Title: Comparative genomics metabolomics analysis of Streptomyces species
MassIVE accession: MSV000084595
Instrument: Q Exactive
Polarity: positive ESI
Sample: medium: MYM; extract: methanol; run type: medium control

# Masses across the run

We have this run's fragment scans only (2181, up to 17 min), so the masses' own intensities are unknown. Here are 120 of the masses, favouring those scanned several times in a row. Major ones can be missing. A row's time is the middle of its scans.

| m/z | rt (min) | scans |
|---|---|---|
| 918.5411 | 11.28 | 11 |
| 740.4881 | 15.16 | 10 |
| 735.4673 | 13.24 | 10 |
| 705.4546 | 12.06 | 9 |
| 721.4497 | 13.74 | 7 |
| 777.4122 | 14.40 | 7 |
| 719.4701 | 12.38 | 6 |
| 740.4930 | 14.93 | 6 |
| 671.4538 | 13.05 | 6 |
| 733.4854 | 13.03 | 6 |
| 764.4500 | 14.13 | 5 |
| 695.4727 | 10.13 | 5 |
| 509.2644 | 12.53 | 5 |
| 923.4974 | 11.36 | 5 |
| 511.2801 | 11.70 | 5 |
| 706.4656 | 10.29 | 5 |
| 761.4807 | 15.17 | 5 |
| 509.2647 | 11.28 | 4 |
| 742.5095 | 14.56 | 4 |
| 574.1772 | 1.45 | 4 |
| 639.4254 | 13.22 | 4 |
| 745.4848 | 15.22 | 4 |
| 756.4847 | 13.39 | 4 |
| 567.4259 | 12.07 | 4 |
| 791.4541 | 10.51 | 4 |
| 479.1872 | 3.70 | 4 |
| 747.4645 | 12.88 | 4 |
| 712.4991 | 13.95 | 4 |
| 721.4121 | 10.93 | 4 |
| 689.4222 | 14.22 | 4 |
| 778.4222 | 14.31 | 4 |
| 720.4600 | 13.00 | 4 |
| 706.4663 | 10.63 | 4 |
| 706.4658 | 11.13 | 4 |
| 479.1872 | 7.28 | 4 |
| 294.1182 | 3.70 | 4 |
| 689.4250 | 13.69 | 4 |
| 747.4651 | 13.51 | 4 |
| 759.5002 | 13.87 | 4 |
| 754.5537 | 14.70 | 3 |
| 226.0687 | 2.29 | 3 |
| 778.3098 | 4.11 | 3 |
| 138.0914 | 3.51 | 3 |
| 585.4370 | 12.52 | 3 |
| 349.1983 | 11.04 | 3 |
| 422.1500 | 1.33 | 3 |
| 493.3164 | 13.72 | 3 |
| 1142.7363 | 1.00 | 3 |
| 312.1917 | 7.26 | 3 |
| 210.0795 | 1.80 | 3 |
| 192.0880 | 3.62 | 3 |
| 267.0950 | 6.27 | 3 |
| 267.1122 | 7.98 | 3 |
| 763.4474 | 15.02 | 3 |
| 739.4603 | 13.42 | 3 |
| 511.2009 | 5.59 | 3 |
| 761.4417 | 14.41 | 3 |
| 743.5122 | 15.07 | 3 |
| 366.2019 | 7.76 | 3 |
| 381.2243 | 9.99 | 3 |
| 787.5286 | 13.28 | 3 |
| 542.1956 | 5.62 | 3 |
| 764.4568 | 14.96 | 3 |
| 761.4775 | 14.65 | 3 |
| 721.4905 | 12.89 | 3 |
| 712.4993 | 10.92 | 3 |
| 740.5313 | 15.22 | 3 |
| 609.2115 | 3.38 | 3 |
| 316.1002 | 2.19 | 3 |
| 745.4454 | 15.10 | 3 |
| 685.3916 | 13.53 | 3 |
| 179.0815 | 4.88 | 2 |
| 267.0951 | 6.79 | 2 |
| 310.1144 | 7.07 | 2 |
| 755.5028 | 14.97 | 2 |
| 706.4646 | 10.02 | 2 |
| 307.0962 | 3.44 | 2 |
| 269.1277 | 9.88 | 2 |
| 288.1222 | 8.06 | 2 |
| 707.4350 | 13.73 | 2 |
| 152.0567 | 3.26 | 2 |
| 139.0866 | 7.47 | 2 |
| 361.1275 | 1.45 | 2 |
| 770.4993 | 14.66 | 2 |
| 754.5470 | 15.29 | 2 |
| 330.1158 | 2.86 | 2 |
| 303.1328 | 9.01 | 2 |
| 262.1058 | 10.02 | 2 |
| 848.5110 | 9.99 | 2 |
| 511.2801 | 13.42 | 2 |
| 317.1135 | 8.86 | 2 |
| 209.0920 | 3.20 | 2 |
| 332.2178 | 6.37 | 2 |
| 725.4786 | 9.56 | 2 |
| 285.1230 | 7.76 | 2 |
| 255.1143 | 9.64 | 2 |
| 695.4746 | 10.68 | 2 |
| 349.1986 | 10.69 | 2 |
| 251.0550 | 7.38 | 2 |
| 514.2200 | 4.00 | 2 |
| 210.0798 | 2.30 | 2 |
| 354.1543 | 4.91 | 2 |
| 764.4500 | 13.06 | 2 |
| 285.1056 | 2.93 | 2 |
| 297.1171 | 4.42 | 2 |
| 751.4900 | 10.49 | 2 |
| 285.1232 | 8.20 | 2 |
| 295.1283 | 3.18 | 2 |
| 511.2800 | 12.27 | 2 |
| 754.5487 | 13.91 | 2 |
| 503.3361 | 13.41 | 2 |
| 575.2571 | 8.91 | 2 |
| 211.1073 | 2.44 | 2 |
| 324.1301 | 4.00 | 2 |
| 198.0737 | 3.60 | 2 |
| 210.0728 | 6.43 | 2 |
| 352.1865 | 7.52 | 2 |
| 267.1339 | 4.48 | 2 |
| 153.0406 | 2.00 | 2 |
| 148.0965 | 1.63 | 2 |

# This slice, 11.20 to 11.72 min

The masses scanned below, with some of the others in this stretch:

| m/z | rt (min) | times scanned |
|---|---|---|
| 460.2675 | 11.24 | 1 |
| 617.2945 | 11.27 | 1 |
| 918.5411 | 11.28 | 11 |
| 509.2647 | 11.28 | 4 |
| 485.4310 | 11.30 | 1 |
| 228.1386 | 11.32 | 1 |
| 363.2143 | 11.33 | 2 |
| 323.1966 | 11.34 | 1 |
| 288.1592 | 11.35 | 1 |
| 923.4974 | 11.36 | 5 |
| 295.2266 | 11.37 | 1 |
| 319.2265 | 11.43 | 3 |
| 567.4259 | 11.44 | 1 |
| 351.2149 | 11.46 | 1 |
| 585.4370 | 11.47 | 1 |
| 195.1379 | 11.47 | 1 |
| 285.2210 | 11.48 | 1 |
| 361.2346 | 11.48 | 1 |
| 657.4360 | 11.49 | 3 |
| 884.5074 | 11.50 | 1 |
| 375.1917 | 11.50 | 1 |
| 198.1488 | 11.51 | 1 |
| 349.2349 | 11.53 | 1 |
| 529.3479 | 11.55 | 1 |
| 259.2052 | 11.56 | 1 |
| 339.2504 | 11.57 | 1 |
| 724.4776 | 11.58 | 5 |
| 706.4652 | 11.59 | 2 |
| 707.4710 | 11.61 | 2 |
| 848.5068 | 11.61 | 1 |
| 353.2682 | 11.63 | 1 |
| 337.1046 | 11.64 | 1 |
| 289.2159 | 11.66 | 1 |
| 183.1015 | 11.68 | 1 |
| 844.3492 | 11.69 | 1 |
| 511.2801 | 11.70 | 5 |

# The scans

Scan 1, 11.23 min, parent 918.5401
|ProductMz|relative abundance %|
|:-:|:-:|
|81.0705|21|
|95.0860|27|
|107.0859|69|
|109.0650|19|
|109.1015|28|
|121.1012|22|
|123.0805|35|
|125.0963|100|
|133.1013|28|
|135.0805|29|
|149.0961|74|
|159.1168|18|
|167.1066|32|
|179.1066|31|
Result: C46H80NO17+; most likely C46H76O17 as [M+NH4]+. No structure assigned.
Assigned peaks:
- 179.1066: C11H15O2+
- 167.1066: C10H15O2+
- 159.1168: C12H15+
- 149.0961: C10H13O+
- 135.0805: C9H11O+
- 133.1013: C10H13+
- 125.0963: C8H13O+
- 123.0805: C8H11O+
- 121.1012: C9H13+
- 109.1015: C8H13+
- 109.0650: C7H9O+
- 107.0859: C8H11+
- 95.0860: C7H11+
- 81.0705: C6H9+

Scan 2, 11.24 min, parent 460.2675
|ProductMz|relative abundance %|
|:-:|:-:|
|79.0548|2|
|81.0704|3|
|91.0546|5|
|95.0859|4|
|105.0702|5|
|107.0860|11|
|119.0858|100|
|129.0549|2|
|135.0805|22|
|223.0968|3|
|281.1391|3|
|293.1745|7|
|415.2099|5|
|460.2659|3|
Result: Fragments with one fitting formula: 135.0805 C9H11O+, 119.0858 C9H11+, 107.0860 C8H11+, 91.0546 C7H7+. Tentative formulas, best first: C24H39NNaO6+, score 0.08. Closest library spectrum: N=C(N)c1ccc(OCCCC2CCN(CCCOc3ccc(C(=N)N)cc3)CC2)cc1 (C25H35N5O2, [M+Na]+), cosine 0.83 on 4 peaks; too weak to name it.

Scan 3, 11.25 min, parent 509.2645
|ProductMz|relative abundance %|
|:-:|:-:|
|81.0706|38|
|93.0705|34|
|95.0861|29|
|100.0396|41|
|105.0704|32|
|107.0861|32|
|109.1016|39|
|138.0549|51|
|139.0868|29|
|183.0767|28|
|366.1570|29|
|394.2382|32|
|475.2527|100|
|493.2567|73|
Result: C29H37N2O6+; most likely C29H36N2O6 as [M+H]+. No structure assigned.
Assigned peaks:
- 394.2382: C25H32NO3+
- 366.1570: C21H22N2O4+•
- 183.0767: C8H11N2O3+
- 139.0868: C7H11N2O+
- 138.0549: C7H8NO2+
- 109.1016: C8H13+
- 107.0861: C8H11+
- 105.0704: C8H9+
- 100.0396: C4H6NO2+
- 95.0861: C7H11+
- 93.0705: C7H9+
- 81.0706: C6H9+

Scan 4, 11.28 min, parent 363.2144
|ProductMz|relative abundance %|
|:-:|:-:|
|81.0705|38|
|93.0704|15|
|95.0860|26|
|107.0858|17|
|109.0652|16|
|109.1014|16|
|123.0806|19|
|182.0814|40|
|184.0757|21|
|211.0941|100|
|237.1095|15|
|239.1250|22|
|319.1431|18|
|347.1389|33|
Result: Best ion formula, uncertain: C19H32NaO5+. This ion alone may not settle the call.
Assigned peaks:
- 239.1250: C11H20NaO4+
- 237.1095: C11H18NaO4+
- 211.0941: C9H16NaO4+
- 123.0806: C8H11O+
- 109.1014: C8H13+
- 109.0652: C7H9O+
- 107.0858: C8H11+
- 95.0860: C7H11+
- 93.0704: C7H9+
- 81.0705: C6H9+

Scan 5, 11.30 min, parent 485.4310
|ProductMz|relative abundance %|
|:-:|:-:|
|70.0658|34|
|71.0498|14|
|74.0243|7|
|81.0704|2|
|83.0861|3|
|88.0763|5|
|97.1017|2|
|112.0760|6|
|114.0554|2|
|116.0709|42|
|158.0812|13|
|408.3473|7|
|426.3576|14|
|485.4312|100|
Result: Mass differences fit C3H9N to 426.3576. Fragments with one fitting formula: 158.0812 C7H12NO3+, 116.0709 C5H10NO2+, 112.0760 C6H10NO+, 88.0763 C4H10NO+, 83.0861 C6H11+, 81.0704 C6H9+. No confident formula. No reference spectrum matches.

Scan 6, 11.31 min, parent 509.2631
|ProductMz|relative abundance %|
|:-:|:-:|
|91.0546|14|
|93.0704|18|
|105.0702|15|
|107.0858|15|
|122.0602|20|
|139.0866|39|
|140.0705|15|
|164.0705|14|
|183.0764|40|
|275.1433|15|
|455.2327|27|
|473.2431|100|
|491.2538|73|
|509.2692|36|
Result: C29H37N2O6+; most likely C29H36N2O6 as [M+H]+. No structure assigned. Likely class: Prenol lipids.
Assigned peaks:
- 509.2692: C29H37N2O6+ precursor
- 491.2538: C29H35N2O5+
- 473.2431: C29H33N2O4+
- 455.2327: C29H31N2O3+
- 275.1433: C20H19O+
- 183.0764: C8H11N2O3+
- 164.0705: C9H10NO2+
- 140.0705: C7H10NO2+
- 139.0866: C7H11N2O+
- 122.0602: C7H8NO+
- 107.0858: C8H11+
- 105.0702: C8H9+
- 93.0704: C7H9+
- 91.0546: C7H7+

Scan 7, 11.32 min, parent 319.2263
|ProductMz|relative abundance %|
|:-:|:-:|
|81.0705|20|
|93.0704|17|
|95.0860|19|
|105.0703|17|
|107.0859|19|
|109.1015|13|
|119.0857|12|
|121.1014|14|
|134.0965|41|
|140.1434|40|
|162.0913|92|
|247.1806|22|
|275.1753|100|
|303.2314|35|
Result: C20H31O3+; most likely C20H30O3 as [M+H]+. No structure assigned. Some main peaks are unassigned, so the spectrum may be mixed.

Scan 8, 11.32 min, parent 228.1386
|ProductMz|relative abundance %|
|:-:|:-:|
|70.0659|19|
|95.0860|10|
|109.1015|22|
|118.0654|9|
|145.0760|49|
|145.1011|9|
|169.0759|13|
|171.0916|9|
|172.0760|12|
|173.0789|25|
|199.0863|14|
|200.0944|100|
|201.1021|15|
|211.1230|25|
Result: Mass differences fit C4H8 to 172.0760. Fragments with one fitting formula: 171.0916 C11H11N2+, 145.1011 C11H13+, 118.0654 C8H8N+, 109.1015 C8H13+, 95.0860 C7H11+. No confident formula. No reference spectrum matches.

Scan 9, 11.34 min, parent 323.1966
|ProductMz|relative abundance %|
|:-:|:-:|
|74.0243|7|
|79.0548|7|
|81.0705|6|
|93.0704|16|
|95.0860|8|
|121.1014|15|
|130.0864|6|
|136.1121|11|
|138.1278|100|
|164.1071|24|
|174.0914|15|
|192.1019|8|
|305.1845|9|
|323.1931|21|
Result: Best ion formula, uncertain: C17H27N2O4+.
Assigned peaks:
- 192.1019: C11H14NO2+
- 174.0914: C11H12NO+
- 164.1071: C10H14NO+
- 138.1278: C9H16N+
- 136.1121: C9H14N+
- 130.0864: C6H12NO2+
- 121.1014: C9H13+
- 95.0860: C7H11+
- 93.0704: C7H9+
- 81.0705: C6H9+
- 79.0548: C6H7+
- 74.0243: C2H4NO2+

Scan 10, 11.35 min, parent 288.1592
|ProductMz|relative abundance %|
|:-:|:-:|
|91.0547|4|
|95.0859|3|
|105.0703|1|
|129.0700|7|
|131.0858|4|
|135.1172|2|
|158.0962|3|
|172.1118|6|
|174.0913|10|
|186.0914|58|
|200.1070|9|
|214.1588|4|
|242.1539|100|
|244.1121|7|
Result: C17H22NO3+; most likely C17H21NO3 as [M+H]+. No structure assigned. Likely class: Carboxylic acids and derivatives.
Assigned peaks:
- 242.1539: C16H20NO+
- 214.1588: C15H20N+
- 200.1070: C13H14NO+
- 186.0914: C12H12NO+
- 174.0913: C11H12NO+
- 172.1118: C12H14N+
- 131.0858: C10H11+
- 129.0700: C10H9+

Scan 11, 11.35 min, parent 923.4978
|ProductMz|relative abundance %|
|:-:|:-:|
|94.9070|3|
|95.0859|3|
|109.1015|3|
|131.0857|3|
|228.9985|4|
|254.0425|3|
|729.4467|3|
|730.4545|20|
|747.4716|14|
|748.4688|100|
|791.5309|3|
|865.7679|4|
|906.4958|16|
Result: Composition C46H76NaO17+; not identified further. This ion alone may not settle the call.

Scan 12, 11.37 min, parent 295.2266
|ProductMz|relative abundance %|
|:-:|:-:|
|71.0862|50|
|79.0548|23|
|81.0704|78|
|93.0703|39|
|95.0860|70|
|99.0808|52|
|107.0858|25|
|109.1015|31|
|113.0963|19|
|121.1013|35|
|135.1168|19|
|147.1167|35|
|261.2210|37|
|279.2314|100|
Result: Composition C18H31O3+; not identified further.
Assigned peaks:
- 147.1167: C11H15+
- 135.1168: C10H15+
- 121.1013: C9H13+
- 113.0963: C7H13O+
- 109.1015: C8H13+
- 107.0858: C8H11+
- 99.0808: C6H11O+
- 95.0860: C7H11+
- 93.0703: C7H9+
- 81.0704: C6H9+
- 79.0548: C6H7+
- 71.0862: C5H11+

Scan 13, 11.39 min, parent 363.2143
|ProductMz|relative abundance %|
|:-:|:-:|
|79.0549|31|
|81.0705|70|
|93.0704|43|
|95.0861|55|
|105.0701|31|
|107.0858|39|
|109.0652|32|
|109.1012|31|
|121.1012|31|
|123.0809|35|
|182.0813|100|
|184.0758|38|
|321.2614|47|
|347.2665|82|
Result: Fragments with one fitting formula: 123.0809 C8H11O+, 121.1012 C9H13+, 109.1012 C8H13+, 109.0652 C7H9O+, 107.0858 C8H11+, 105.0701 C8H9+, 95.0861 C7H11+, 93.0704 C7H9+, 81.0705 C6H9+, 79.0549 C6H7+. No confident formula. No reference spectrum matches.

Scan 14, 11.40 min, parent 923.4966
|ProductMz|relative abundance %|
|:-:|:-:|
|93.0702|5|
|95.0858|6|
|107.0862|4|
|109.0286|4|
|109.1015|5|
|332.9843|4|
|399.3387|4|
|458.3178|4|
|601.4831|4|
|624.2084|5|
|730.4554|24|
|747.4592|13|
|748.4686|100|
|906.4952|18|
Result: Composition C46H76NaO17+; not identified further. This ion alone may not settle the call.

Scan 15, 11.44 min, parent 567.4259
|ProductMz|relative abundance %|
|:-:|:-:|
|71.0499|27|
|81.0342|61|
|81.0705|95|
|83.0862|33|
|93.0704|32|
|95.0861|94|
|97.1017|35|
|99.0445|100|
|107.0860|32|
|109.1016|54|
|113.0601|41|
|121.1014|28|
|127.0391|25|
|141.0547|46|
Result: Formula only (level 4): C33H58O7, [M+H]+.
Assigned peaks:
- 141.0547: C7H9O3+
- 127.0391: C6H7O3+
- 121.1014: C9H13+
- 113.0601: C6H9O2+
- 109.1016: C8H13+
- 107.0860: C8H11+
- 99.0445: C5H7O2+
- 97.1017: C7H13+
- 95.0861: C7H11+
- 93.0704: C7H9+
- 83.0862: C6H11+
- 81.0705: C6H9+
- 81.0342: C5H5O+
- 71.0499: C4H7O+

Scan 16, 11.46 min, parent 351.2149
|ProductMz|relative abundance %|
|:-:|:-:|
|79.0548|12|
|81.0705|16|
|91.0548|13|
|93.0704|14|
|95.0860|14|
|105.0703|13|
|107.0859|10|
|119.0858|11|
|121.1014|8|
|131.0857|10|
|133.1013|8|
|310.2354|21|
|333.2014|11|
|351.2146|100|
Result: Best ion formula, uncertain: C18H32NaO5+. This scan alone may not settle the call.
Assigned peaks:
- 351.2146: C18H32NaO5+ precursor
- 133.1013: C10H13+
- 131.0857: C10H11+
- 121.1014: C9H13+
- 119.0858: C9H11+
- 107.0859: C8H11+
- 105.0703: C8H9+
- 95.0860: C7H11+
- 93.0704: C7H9+
- 91.0548: C7H7+
- 81.0705: C6H9+
- 79.0548: C6H7+

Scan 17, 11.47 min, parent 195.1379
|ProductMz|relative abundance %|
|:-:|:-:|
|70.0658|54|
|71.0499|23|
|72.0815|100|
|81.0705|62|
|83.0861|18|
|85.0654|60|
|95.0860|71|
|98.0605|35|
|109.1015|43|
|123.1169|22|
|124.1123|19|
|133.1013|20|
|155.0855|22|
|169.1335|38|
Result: Fragments with one fitting formula: 133.1013 C10H13+, 124.1123 C8H14N+, 123.1169 C9H15+, 109.1015 C8H13+, 95.0860 C7H11+, 85.0654 C5H9O+, 83.0861 C6H11+, 81.0705 C6H9+. No confident formula. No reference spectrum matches.

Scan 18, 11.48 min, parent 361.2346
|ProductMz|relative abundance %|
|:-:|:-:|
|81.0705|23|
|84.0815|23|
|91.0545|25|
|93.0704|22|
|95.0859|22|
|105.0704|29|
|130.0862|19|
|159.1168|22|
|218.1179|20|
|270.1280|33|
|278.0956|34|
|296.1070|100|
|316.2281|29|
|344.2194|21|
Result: Fragments with one fitting formula: 159.1168 C12H15+, 130.0862 C6H12NO2+, 105.0704 C8H9+, 95.0859 C7H11+, 93.0704 C7H9+, 91.0545 C7H7+, 81.0705 C6H9+. Possible markers: 91.0545 (benzyl or tropylium). No confident formula. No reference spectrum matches.

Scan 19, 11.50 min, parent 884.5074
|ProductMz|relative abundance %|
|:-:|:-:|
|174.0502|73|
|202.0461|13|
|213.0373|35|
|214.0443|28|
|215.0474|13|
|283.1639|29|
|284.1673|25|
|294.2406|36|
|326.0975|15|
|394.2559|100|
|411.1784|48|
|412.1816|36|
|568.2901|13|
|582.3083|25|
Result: No confident formula. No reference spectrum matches.

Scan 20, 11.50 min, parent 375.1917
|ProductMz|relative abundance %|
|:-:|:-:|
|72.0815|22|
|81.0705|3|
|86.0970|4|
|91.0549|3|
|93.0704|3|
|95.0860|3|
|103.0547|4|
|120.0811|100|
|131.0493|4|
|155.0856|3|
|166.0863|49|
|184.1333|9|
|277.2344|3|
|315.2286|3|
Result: Fragments with one fitting formula: 120.0811 C8H10N+. Possible markers: 120.0811 (phenylalanine immonium). Tentative formulas, best first: C20H27N2O5+, score 0.44. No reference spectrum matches.

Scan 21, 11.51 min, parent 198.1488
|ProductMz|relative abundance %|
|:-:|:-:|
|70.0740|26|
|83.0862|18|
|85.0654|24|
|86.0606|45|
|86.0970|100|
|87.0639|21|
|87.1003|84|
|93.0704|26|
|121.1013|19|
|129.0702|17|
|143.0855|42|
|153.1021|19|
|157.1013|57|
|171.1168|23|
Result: Best ion formula, uncertain: C11H20NO2+.
Assigned peaks:
- 121.1013: C9H13+
- 93.0704: C7H9+
- 86.0970: C5H12N+
- 86.0606: C4H8NO+
- 85.0654: C5H9O+
- 83.0862: C6H11+

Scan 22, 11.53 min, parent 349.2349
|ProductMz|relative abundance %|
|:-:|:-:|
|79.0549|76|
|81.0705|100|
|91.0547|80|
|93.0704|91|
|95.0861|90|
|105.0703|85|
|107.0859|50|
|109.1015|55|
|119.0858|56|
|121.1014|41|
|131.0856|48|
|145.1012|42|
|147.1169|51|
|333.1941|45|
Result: Fragments with one fitting formula: 147.1169 C11H15+, 145.1012 C11H13+, 131.0856 C10H11+, 121.1014 C9H13+, 119.0858 C9H11+, 109.1015 C8H13+, 107.0859 C8H11+, 105.0703 C8H9+, 95.0861 C7H11+, 93.0704 C7H9+, 91.0547 C7H7+, 81.0705 C6H9+. Possible markers: 91.0547 (benzyl or tropylium). Tentative formulas, best first: C19H34NaO4+, score 0.11. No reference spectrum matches.

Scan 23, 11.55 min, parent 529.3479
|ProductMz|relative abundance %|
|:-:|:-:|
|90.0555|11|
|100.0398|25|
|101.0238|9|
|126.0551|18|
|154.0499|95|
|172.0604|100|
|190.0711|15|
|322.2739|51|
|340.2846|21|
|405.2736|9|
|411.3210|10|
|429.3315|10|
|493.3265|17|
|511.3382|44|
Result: C27H49N2O8+; most likely C27H48N2O8 as [M+H]+. No structure assigned. Likely class: Carboxylic acids and derivatives.
Assigned peaks:
- 511.3382: C27H47N2O7+
- 493.3265: C27H45N2O6+
- 340.2846: C20H38NO3+
- 322.2739: C20H36NO2+
- 190.0711: C7H12NO5+
- 172.0604: C7H10NO4+
- 154.0499: C7H8NO3+
- 126.0551: C6H8NO2+
- 101.0238: C4H5O3+
- 100.0398: C4H6NO2+
- 90.0555: C3H8NO2+

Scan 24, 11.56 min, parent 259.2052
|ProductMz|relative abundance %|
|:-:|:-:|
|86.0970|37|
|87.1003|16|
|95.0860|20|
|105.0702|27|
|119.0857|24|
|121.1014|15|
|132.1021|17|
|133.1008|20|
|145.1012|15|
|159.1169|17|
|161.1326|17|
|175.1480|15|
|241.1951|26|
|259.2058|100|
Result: Mass differences fit H2O to 241.1951. Fragments with one fitting formula: 161.1326 C12H17+, 159.1169 C12H15+, 145.1012 C11H13+, 121.1014 C9H13+, 119.0857 C9H11+, 105.0702 C8H9+, 95.0860 C7H11+. No confident formula. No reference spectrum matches.

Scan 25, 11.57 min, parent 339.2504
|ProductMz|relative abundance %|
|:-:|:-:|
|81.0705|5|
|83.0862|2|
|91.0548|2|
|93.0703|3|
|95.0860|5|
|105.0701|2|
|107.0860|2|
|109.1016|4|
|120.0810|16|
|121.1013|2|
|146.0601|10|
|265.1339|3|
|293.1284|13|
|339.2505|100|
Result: Fragments with one fitting formula: 121.1013 C9H13+, 120.0810 C8H10N+, 109.1016 C8H13+, 107.0860 C8H11+, 105.0701 C8H9+, 95.0860 C7H11+, 93.0703 C7H9+, 91.0548 C7H7+, 83.0862 C6H11+, 81.0705 C6H9+. Possible markers: 120.0810 (phenylalanine immonium). No confident formula. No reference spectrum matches.

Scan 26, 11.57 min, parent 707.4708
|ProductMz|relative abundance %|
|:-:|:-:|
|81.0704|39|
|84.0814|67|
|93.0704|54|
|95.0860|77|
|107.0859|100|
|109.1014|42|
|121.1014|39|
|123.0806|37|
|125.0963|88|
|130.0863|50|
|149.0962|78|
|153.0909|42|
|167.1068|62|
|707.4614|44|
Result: Fragments with one fitting formula: 149.0962 C10H13O+, 130.0863 C6H12NO2+, 125.0963 C8H13O+, 123.0806 C8H11O+, 121.1014 C9H13+, 109.1014 C8H13+, 107.0859 C8H11+, 95.0860 C7H11+, 93.0704 C7H9+, 84.0814 C5H10N+, 81.0704 C6H9+. Possible markers: 84.0814 (lysine or pipecolate immonium). No confident formula. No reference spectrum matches.

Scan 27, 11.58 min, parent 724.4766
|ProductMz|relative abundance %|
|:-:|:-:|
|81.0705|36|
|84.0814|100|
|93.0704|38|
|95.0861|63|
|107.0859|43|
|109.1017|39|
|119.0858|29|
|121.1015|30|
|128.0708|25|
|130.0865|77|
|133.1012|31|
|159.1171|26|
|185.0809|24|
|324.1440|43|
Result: Fragments with one fitting formula: 159.1171 C12H15+, 133.1012 C10H13+, 130.0865 C6H12NO2+, 128.0708 C6H10NO2+, 121.1015 C9H13+, 119.0858 C9H11+, 109.1017 C8H13+, 107.0859 C8H11+, 95.0861 C7H11+, 93.0704 C7H9+, 84.0814 C5H10N+, 81.0705 C6H9+. Possible markers: 84.0814 (lysine or pipecolate immonium). Tentative formulas, best first: C36H71NO11P+, score 0.26. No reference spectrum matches.

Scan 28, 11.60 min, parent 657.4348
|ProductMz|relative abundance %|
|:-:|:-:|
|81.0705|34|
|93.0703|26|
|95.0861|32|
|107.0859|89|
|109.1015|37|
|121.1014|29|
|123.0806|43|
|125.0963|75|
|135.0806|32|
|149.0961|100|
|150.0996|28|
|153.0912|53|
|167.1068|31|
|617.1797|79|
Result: [M+H]+ of C39H60O8; a weak lead is C=CC=CCCC1OC2CCC3(C)OC4C(O)CC5(C)OC(CCC=C(C)C(C)=CC=O)C(C)CC5OC4CC3OC2CCC1(C)O or something close to it.
Assigned peaks:
- 167.1068: C10H15O2+
- 153.0912: C9H13O2+
- 149.0961: C10H13O+
- 135.0806: C9H11O+
- 125.0963: C8H13O+
- 123.0806: C8H11O+
- 121.1014: C9H13+
- 109.1015: C8H13+
- 107.0859: C8H11+
- 95.0861: C7H11+
- 93.0703: C7H9+
- 81.0705: C6H9+
Ranked candidates for C39H60O8 [M+H]+:
- C=CC=CCCC1OC2CCC3(C)OC4C(O)CC5(C)OC(CCC=C(C)C(C)=CC=O)C(C)CC5OC4CC3OC2CCC1(C)O, p=0.17
- C=CC=CCCC1CC(C)(O)CC2OC3CC4OC5CC(C)C(CCC=C(C)C(C)=CC=O)OC5(C)CC(O)C4OC3(C)CCC2O1, p=0.10
- none of these, p=0.73

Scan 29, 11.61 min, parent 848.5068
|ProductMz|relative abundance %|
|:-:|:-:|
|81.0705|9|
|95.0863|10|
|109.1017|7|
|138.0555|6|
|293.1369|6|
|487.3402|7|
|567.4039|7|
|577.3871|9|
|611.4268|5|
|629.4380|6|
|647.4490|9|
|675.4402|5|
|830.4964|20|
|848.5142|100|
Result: Mass differences fit H2O to 830.4964. Fragments with one fitting formula: 138.0555 C7H8NO2+, 109.1017 C8H13+, 81.0705 C6H9+. No confident formula. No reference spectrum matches.

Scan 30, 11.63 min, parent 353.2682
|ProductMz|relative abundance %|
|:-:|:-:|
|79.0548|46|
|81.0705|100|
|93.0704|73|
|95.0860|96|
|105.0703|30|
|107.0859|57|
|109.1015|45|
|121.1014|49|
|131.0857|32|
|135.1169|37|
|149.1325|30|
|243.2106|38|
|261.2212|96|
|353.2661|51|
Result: [M+H]+ of MG 18:3, C21H36O4.
Assigned peaks:
- 353.2661: C21H37O4+ precursor
- 261.2212: C18H29O+
- 243.2106: C18H27+
- 149.1325: C11H17+
- 135.1169: C10H15+
- 131.0857: C10H11+
- 121.1014: C9H13+
- 109.1015: C8H13+
- 107.0859: C8H11+
- 105.0703: C8H9+
- 95.0860: C7H11+
- 93.0704: C7H9+
- 81.0705: C6H9+
- 79.0548: C6H7+

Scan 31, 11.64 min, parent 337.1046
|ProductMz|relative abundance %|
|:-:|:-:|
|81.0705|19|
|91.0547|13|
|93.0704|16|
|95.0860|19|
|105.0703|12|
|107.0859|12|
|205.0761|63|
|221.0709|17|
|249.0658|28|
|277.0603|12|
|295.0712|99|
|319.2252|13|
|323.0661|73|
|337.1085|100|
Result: Fragments with one fitting formula: 107.0859 C8H11+, 105.0703 C8H9+, 95.0860 C7H11+, 93.0704 C7H9+, 91.0547 C7H7+, 81.0705 C6H9+. No confident formula. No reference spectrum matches.

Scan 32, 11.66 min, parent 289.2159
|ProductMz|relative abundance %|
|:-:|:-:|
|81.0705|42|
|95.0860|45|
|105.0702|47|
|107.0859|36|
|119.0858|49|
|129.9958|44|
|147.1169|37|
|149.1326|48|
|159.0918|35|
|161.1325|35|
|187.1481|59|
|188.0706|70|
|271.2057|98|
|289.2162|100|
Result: Composition C19H29O2+; not identified further.
Assigned peaks:
- 289.2162: C19H29O2+ precursor
- 271.2057: C19H27O+
- 187.1481: C14H19+
- 161.1325: C12H17+
- 149.1326: C11H17+
- 147.1169: C11H15+
- 119.0858: C9H11+
- 107.0859: C8H11+
- 105.0702: C8H9+
- 95.0860: C7H11+
- 81.0705: C6H9+
Ranked candidates:
- Oxandrolone, CC12COC(=O)CC1CCC1C2CCC2(C)C1CCC2(C)O as [M+H-H2O]+, p=0.17
- androstanedione, CC12CCC3C(CCC4CC(=O)CCC43C)C1CCC2=O as [M+H]+, p=0.06
- CC12CCC(=O)OC1CCC1C2CCC2(C)C1CCC2(C)O as [M+H-H2O]+, p=0.05
- CC12CCC3C(CCC4CC(OO)CCC43C)C1CCC2=O as [M+H-H2O]+, p=0.04
- none of these, p=0.68

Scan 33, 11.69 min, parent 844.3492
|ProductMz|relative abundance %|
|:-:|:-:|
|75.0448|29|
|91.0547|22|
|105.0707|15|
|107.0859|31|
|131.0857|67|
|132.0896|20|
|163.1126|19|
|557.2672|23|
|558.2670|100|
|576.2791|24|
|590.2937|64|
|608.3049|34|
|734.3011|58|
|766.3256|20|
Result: Fragments with one fitting formula: 131.0857 C10H11+, 107.0859 C8H11+, 91.0547 C7H7+. Possible markers: 91.0547 (benzyl or tropylium). No confident formula. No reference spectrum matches.

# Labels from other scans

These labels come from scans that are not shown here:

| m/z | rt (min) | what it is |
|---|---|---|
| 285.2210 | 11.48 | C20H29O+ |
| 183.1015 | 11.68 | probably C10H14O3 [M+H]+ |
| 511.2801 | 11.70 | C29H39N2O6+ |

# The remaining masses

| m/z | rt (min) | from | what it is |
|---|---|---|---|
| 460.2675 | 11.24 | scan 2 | unlabelled |
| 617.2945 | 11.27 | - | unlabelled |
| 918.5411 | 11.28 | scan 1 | probably C46H76O17 [M+NH4]+ |
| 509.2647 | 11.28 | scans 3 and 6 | probably C29H36N2O6 [M+H]+ |
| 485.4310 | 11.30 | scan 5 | unlabelled |
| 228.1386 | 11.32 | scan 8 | unlabelled |
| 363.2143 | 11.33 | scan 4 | tentatively C19H32NaO5+ |
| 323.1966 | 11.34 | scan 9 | tentatively C17H27N2O4+ |
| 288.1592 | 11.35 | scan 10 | probably C17H21NO3 [M+H]+ |
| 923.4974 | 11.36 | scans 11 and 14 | probably C46H76NaO17+ |
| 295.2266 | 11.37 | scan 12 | C18H31O3+ |
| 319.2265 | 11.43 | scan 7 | probably C20H30O3 [M+H]+ (the spectrum may be mixed) |
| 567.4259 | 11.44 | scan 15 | probably C33H58O7 [M+H]+ |
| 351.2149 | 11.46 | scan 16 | tentatively C18H32NaO5+ |
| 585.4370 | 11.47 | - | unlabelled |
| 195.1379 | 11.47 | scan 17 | unlabelled |
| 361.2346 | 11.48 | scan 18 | unlabelled |
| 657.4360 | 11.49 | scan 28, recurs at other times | tentatively C=CC=CCCC1OC2CCC3(C)OC4C(O)CC5(C)OC(CCC=C(C)C(C)=CC=O)C(C)CC5OC4CC3OC2CCC1(C)O or an isomer, C39H60O8 [M+H]+ (perhaps background, or a peak's tail) |
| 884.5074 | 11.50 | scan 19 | unlabelled |
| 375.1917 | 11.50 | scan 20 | unlabelled |
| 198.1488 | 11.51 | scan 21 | tentatively C11H20NO2+ |
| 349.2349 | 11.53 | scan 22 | unlabelled |
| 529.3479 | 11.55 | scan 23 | probably C27H48N2O8 [M+H]+ |
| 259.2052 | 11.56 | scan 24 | unlabelled |
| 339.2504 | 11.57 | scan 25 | unlabelled |
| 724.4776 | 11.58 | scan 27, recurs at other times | unlabelled (perhaps background, or a peak's tail) |
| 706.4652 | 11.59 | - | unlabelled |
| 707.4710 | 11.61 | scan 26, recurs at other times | unlabelled (perhaps background, or a peak's tail) |
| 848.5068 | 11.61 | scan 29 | unlabelled |
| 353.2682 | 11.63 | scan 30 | MG 18:3, C21H36O4 [M+H]+ |
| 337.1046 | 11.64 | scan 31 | unlabelled |
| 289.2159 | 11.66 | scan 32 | C19H29O2+ |
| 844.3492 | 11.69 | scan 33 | unlabelled |